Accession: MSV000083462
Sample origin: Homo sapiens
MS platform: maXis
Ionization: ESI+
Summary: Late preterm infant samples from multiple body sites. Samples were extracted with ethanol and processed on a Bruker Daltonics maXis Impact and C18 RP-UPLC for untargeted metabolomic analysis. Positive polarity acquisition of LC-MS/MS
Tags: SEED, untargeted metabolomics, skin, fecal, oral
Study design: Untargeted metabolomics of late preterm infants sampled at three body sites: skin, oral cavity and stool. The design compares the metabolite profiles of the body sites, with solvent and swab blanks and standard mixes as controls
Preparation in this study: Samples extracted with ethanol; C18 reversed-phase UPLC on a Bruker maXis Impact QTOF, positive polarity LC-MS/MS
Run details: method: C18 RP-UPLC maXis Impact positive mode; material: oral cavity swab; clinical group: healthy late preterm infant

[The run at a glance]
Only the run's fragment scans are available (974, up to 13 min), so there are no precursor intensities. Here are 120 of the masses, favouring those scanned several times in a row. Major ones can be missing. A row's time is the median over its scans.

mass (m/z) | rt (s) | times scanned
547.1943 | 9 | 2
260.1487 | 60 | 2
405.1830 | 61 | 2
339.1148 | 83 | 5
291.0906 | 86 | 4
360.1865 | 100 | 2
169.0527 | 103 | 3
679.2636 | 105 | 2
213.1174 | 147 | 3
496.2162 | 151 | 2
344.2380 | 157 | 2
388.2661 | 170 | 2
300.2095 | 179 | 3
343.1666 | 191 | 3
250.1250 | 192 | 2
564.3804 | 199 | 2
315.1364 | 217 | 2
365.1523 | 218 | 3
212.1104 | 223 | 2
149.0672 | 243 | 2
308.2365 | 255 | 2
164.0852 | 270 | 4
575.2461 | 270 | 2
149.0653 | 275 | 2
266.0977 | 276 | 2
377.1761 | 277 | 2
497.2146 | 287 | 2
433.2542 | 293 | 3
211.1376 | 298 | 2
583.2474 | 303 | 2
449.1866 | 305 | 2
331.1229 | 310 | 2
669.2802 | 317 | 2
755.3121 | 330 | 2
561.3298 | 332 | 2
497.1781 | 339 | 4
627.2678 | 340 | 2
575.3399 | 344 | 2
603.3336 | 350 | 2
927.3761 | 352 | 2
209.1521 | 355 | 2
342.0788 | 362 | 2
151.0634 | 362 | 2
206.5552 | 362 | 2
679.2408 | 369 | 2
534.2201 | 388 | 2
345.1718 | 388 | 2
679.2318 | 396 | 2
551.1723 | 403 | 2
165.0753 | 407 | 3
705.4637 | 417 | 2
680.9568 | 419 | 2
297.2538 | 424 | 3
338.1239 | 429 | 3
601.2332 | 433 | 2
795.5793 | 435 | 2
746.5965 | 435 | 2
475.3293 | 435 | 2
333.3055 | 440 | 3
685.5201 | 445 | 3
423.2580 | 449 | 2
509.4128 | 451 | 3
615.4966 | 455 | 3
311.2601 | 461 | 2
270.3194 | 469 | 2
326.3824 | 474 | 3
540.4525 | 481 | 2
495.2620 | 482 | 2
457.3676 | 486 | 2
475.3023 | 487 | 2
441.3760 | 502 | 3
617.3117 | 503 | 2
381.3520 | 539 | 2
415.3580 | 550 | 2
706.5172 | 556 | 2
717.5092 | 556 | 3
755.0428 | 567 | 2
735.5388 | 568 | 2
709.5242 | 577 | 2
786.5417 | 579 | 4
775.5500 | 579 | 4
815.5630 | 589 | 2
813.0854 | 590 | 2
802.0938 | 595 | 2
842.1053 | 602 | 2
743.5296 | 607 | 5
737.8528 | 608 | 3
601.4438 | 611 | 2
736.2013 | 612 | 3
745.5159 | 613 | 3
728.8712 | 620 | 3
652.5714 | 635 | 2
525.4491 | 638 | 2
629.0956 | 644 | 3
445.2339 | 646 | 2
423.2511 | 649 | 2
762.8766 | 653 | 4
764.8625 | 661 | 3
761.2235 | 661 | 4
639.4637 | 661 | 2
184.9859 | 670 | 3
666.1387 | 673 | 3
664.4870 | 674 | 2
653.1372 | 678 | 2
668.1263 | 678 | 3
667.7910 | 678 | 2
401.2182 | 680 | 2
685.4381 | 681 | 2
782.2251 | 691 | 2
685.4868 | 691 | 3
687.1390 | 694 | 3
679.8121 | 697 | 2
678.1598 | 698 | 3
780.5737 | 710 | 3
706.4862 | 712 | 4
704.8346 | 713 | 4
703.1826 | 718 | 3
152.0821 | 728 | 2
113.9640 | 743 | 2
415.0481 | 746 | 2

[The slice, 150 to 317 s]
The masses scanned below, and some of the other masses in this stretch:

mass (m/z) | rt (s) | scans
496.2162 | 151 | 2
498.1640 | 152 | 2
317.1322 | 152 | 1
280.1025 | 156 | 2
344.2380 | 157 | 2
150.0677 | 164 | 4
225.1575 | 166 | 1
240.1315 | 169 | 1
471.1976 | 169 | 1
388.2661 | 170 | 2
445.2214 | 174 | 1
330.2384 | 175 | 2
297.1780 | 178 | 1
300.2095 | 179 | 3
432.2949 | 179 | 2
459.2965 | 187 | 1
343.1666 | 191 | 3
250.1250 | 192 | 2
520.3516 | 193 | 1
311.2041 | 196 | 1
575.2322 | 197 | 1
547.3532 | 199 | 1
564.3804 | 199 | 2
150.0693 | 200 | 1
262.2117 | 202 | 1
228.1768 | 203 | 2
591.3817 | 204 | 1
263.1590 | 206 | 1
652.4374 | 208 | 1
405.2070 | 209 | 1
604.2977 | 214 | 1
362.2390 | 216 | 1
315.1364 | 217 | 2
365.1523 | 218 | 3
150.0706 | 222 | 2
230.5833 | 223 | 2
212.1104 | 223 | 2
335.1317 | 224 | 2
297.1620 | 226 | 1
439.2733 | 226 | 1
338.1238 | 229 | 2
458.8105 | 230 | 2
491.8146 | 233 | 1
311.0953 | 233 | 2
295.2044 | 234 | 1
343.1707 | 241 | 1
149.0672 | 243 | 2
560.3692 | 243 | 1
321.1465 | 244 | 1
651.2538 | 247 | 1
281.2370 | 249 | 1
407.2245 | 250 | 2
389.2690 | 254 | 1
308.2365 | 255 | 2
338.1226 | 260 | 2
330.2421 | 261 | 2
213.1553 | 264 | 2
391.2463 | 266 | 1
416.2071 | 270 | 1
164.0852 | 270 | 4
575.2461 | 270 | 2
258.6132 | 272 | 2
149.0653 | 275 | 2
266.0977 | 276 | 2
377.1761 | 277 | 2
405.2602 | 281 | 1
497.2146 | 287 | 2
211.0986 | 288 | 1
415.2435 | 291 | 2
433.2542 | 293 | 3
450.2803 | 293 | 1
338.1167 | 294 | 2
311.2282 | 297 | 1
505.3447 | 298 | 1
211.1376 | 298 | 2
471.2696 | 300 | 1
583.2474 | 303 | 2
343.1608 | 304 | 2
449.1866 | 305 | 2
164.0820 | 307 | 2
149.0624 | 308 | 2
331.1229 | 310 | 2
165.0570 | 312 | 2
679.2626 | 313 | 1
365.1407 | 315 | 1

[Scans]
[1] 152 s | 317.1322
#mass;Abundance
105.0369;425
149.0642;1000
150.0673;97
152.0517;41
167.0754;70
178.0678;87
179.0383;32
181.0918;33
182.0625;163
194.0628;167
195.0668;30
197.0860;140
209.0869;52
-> Tentative composition C18H19O5+. The selected precursor is its M+2 isotope peak.

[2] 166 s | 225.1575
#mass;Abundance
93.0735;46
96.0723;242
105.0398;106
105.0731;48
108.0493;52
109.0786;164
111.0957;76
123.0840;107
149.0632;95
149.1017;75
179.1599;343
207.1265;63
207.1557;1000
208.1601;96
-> Tentative composition C12H21N2O2+. This scan alone may not settle the call. Much of the strong signal is not assigned to this ion.

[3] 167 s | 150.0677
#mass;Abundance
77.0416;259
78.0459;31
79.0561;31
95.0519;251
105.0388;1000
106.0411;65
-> Tentative composition C7H8N3O+. This scan alone may not settle the call. Much of the strong signal is not assigned to this ion.

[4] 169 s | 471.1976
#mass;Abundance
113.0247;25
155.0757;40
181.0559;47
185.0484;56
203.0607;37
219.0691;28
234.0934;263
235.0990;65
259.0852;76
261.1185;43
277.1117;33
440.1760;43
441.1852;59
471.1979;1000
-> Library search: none. No confident formula. Precursor loses CH2O to 441.1852. Low-mass fragments fit 113.0247 C5H5O3+.

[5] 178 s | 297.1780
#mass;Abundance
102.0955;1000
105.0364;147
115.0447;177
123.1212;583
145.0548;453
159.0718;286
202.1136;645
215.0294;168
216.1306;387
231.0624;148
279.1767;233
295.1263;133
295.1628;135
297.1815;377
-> Tentative composition C15H25N2O4+. This scan alone may not settle the call. Much of the strong signal is not assigned to this ion.

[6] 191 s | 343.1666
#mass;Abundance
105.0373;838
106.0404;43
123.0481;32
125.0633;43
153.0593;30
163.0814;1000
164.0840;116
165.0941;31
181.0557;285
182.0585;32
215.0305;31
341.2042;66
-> Tentative composition C19H23N2O4+. This scan alone may not settle the call. Much of the strong signal is not assigned to this ion.

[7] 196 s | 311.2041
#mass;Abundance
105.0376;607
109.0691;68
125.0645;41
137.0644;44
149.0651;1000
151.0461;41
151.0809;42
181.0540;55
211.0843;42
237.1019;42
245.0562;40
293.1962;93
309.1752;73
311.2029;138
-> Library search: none. Candidate ion formulas, none certain: C18H31O2S+, score 0.34.

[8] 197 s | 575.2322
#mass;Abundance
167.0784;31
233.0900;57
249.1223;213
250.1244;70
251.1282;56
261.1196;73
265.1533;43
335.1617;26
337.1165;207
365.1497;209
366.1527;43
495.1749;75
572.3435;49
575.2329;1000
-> Tentative composition C31H36NaO9+. This scan alone may not settle the call.

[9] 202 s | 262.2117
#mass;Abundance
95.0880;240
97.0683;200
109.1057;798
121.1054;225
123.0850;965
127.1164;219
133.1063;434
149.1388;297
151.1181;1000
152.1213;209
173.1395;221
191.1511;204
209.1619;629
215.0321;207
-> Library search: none. No confident formula.

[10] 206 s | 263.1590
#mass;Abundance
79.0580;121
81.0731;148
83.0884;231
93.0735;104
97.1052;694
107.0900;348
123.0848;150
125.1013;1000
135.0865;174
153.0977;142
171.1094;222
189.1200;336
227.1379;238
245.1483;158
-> Tentative composition C14H24NaO3+. The call may need more than this one scan. Much of the strong signal is not assigned to this ion.

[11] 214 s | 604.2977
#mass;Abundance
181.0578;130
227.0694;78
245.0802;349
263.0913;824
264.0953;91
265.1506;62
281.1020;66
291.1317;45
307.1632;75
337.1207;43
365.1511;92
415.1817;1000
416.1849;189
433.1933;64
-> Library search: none. Candidate ion formulas, none certain: C28H46NO13+, score 0.31.

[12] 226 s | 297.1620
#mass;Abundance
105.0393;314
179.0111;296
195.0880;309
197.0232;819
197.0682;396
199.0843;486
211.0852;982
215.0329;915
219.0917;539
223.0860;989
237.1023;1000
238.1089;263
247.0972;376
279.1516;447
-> C18H21N2O2+; most likely C18H20N2O2 as [M+H]+. No structure assigned.
Peaks: 279.1516 C18H19N2O+ (H2O lost); 237.1023 C15H13N2O+ (C3H8O lost); 223.0860 C14H11N2O+ (C4H10O lost); 219.0917 C15H11N2+; 211.0852 C13H11N2O+ (C5H10O lost)

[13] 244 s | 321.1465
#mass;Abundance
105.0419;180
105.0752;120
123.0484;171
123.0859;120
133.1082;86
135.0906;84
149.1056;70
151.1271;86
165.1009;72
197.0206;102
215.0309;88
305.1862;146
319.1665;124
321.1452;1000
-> Tentative composition C16H26KO4+. This ion alone may not settle the call.

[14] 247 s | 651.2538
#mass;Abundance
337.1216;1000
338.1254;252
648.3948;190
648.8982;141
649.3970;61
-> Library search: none. Candidate ion formulas, none certain: C28H43O17+, score 0.14.

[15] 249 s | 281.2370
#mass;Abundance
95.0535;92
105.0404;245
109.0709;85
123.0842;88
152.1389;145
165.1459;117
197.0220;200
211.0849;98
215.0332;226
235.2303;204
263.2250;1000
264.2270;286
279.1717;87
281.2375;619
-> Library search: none. No confident formula. Precursor loses H2O to 263.2250, CH2O2 to 235.2303.

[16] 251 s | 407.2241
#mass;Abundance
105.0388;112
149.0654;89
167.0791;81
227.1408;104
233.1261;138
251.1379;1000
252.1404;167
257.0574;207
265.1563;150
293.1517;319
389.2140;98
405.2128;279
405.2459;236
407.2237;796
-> C18H32N4NaO5+; most likely C18H32N4O5 as [M+Na]+. No structure assigned. This ion alone may not settle the call.
Peaks: 407.2237 precursor; 389.2140 C18H30N4NaO4+ (H2O lost); 293.1517 C15H21N2O4+

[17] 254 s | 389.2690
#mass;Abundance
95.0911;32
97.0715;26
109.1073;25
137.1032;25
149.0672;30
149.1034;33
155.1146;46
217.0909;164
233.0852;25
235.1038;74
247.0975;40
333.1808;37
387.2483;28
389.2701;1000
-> The ion is C24H37O4+. This scan alone may not settle the call.

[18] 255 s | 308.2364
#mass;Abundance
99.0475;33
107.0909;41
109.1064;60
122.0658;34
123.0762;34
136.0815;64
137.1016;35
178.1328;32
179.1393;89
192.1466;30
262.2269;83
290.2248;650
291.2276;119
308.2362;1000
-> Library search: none. Candidate ion formulas, none certain: C17H30N3O2+, score 0.15. Precursor loses H2O to 290.2248.

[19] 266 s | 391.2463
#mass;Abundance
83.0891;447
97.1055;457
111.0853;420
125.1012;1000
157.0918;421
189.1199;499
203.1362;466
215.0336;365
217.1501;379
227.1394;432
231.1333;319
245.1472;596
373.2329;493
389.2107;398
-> Tentative composition C21H36NaO5+. This ion alone may not settle the call. Much of the strong signal is not assigned to this ion.

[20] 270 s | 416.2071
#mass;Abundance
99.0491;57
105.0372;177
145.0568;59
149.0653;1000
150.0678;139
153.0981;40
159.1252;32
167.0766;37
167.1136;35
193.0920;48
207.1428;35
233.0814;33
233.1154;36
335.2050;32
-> Tentative composition C23H30NO6+. This ion alone may not settle the call. Much of the strong signal is not assigned to this ion.

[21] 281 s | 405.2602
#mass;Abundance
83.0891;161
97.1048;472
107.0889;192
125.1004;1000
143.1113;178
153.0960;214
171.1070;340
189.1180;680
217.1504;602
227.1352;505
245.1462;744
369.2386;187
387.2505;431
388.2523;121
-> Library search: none. No confident formula. Precursor loses H2O to 387.2505, 2 H2O to 369.2386.

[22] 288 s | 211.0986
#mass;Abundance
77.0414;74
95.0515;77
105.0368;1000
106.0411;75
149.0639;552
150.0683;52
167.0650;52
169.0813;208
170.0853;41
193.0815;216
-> The ion is C11H15O4+. This scan alone may not settle the call. Much of the strong signal is not assigned to this ion.

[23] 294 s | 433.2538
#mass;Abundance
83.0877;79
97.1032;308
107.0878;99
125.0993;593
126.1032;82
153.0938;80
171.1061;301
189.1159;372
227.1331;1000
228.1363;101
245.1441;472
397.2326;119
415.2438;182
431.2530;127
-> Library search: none. No confident formula. Precursor loses H2O to 415.2438, 2 H2O to 397.2326. Low-mass fragments fit 97.1032 C7H13+.

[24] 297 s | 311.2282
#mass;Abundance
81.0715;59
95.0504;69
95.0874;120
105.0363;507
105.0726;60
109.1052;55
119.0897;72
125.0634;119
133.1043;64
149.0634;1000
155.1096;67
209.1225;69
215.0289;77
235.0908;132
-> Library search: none. No confident formula. Low-mass fragments fit 95.0874 C7H11+, 81.0715 C6H9+.

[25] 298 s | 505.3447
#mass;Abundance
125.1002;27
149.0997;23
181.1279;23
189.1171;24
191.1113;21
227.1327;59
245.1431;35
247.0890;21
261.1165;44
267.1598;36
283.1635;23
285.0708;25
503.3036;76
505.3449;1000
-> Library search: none. No confident formula.

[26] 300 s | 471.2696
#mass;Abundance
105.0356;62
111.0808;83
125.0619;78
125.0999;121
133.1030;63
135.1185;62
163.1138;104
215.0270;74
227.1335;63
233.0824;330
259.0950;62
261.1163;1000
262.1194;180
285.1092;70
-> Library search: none. No confident formula. Low-mass fragments fit 135.1185 C10H15+.

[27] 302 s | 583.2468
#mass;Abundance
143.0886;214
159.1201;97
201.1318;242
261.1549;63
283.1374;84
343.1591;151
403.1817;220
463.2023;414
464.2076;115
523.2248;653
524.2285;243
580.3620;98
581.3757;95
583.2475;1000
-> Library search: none. Candidate ion formulas, none certain: C26H39N4O9S+, score 0.26. Precursor loses C2H4O2 to 523.2248, C6H12O6 to 403.1817.

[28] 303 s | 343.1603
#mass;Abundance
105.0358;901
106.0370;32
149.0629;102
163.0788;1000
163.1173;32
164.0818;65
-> Tentative composition C20H24ClN2O+. This scan alone may not settle the call. Much of the strong signal is not assigned to this ion.

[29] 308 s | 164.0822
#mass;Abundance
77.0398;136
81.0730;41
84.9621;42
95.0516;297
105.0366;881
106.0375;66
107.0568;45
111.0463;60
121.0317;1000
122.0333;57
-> Tentative composition C8H10N3O+. Much of the strong signal is not assigned to this ion.

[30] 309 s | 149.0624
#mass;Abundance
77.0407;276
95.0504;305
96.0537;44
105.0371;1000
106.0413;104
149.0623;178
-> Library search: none. Candidate ion formulas, none certain: C6H13O2S+, score 0.27.

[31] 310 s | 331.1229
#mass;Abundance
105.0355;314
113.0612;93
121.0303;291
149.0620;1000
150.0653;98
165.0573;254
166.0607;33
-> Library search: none. Candidate ion formulas, none certain: C16H19N4O2S+, score 0.43.

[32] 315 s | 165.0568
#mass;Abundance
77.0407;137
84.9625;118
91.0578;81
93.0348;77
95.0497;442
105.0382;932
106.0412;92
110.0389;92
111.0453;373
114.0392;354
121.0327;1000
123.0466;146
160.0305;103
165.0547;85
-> The ion is C9H9O3+. This scan alone may not settle the call. Much of the strong signal is not assigned to this ion.

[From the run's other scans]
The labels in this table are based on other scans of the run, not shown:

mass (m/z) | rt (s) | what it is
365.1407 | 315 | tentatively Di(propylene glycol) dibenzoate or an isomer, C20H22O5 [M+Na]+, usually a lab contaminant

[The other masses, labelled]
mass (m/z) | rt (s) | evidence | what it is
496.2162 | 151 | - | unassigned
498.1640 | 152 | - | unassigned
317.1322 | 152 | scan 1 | perhaps an isotope peak of C18H19O5+
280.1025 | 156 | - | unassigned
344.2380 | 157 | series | likely a PEG-type polymer or detergent, one of a series with steps of C2H4O
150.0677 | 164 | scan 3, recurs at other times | tentatively C7H8N3O+ (the spectrum may be mixed) (perhaps background, or a peak's tail)
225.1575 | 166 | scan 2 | tentatively C12H21N2O2+ (the spectrum may be mixed)
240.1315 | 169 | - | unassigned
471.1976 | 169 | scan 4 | unassigned
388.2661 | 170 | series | likely a PEG-type polymer or detergent, one of a series with steps of C2H4O
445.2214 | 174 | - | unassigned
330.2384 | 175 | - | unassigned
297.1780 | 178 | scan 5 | tentatively C15H25N2O4+ (the spectrum may be mixed)
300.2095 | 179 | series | likely a PEG-type polymer or detergent, one of a series with steps of C2H4O
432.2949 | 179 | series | likely a PEG-type polymer or detergent, one of a series with steps of C2H4O
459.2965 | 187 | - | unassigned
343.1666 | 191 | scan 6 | tentatively C19H23N2O4+ (the spectrum may be mixed)
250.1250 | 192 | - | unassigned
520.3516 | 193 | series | likely a PEG-type polymer or detergent, one of a series with steps of C2H4O
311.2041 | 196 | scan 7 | unassigned
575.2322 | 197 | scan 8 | tentatively C31H36NaO9+
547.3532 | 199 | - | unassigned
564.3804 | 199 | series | likely a PEG-type polymer or detergent, one of a series with steps of C2H4O
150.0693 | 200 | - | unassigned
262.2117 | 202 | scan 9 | unassigned
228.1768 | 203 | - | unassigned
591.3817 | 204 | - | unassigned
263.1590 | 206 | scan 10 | tentatively C14H24NaO3+ (the spectrum may be mixed)
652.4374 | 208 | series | likely a PEG-type polymer or detergent, one of a series with steps of C2H4O
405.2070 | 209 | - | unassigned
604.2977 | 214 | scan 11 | unassigned
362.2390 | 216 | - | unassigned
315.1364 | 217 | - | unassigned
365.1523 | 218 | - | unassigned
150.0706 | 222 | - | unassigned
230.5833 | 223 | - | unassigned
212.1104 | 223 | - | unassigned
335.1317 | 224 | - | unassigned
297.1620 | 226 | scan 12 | probably C18H20N2O2 [M+H]+
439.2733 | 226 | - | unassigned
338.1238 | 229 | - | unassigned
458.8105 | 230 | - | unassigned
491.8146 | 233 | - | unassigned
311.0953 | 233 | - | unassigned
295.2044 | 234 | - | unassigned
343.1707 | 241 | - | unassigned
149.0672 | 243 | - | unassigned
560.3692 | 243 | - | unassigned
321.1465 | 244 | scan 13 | tentatively C16H26KO4+
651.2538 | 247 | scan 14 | unassigned
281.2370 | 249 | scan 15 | unassigned
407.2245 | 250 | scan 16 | probably C18H32N4O5 [M+Na]+
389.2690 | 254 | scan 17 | probably C24H37O4+
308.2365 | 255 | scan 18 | unassigned
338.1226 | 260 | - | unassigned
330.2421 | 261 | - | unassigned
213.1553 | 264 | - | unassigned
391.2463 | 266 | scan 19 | tentatively C21H36NaO5+ (the spectrum may be mixed)
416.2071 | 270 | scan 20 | tentatively C23H30NO6+ (the spectrum may be mixed)
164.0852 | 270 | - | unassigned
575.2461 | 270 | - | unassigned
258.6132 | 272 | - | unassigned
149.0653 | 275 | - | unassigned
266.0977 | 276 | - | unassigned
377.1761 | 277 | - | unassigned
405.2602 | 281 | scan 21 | unassigned
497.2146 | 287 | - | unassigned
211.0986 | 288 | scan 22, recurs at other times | probably C11H15O4+ (the spectrum may be mixed) (perhaps background, or a peak's tail)
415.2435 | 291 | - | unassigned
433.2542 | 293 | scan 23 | unassigned
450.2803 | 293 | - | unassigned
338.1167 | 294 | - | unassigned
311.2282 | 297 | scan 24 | unassigned
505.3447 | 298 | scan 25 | unassigned
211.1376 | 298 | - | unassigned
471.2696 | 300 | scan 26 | unassigned
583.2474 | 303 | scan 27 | unassigned
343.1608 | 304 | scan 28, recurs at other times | tentatively C20H24ClN2O+ (the spectrum may be mixed) (perhaps background, or a peak's tail)
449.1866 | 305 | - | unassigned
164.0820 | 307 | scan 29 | tentatively C8H10N3O+ (the spectrum may be mixed)
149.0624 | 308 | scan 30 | unassigned
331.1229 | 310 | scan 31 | unassigned
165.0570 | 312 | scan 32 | probably C9H9O3+ (the spectrum may be mixed)
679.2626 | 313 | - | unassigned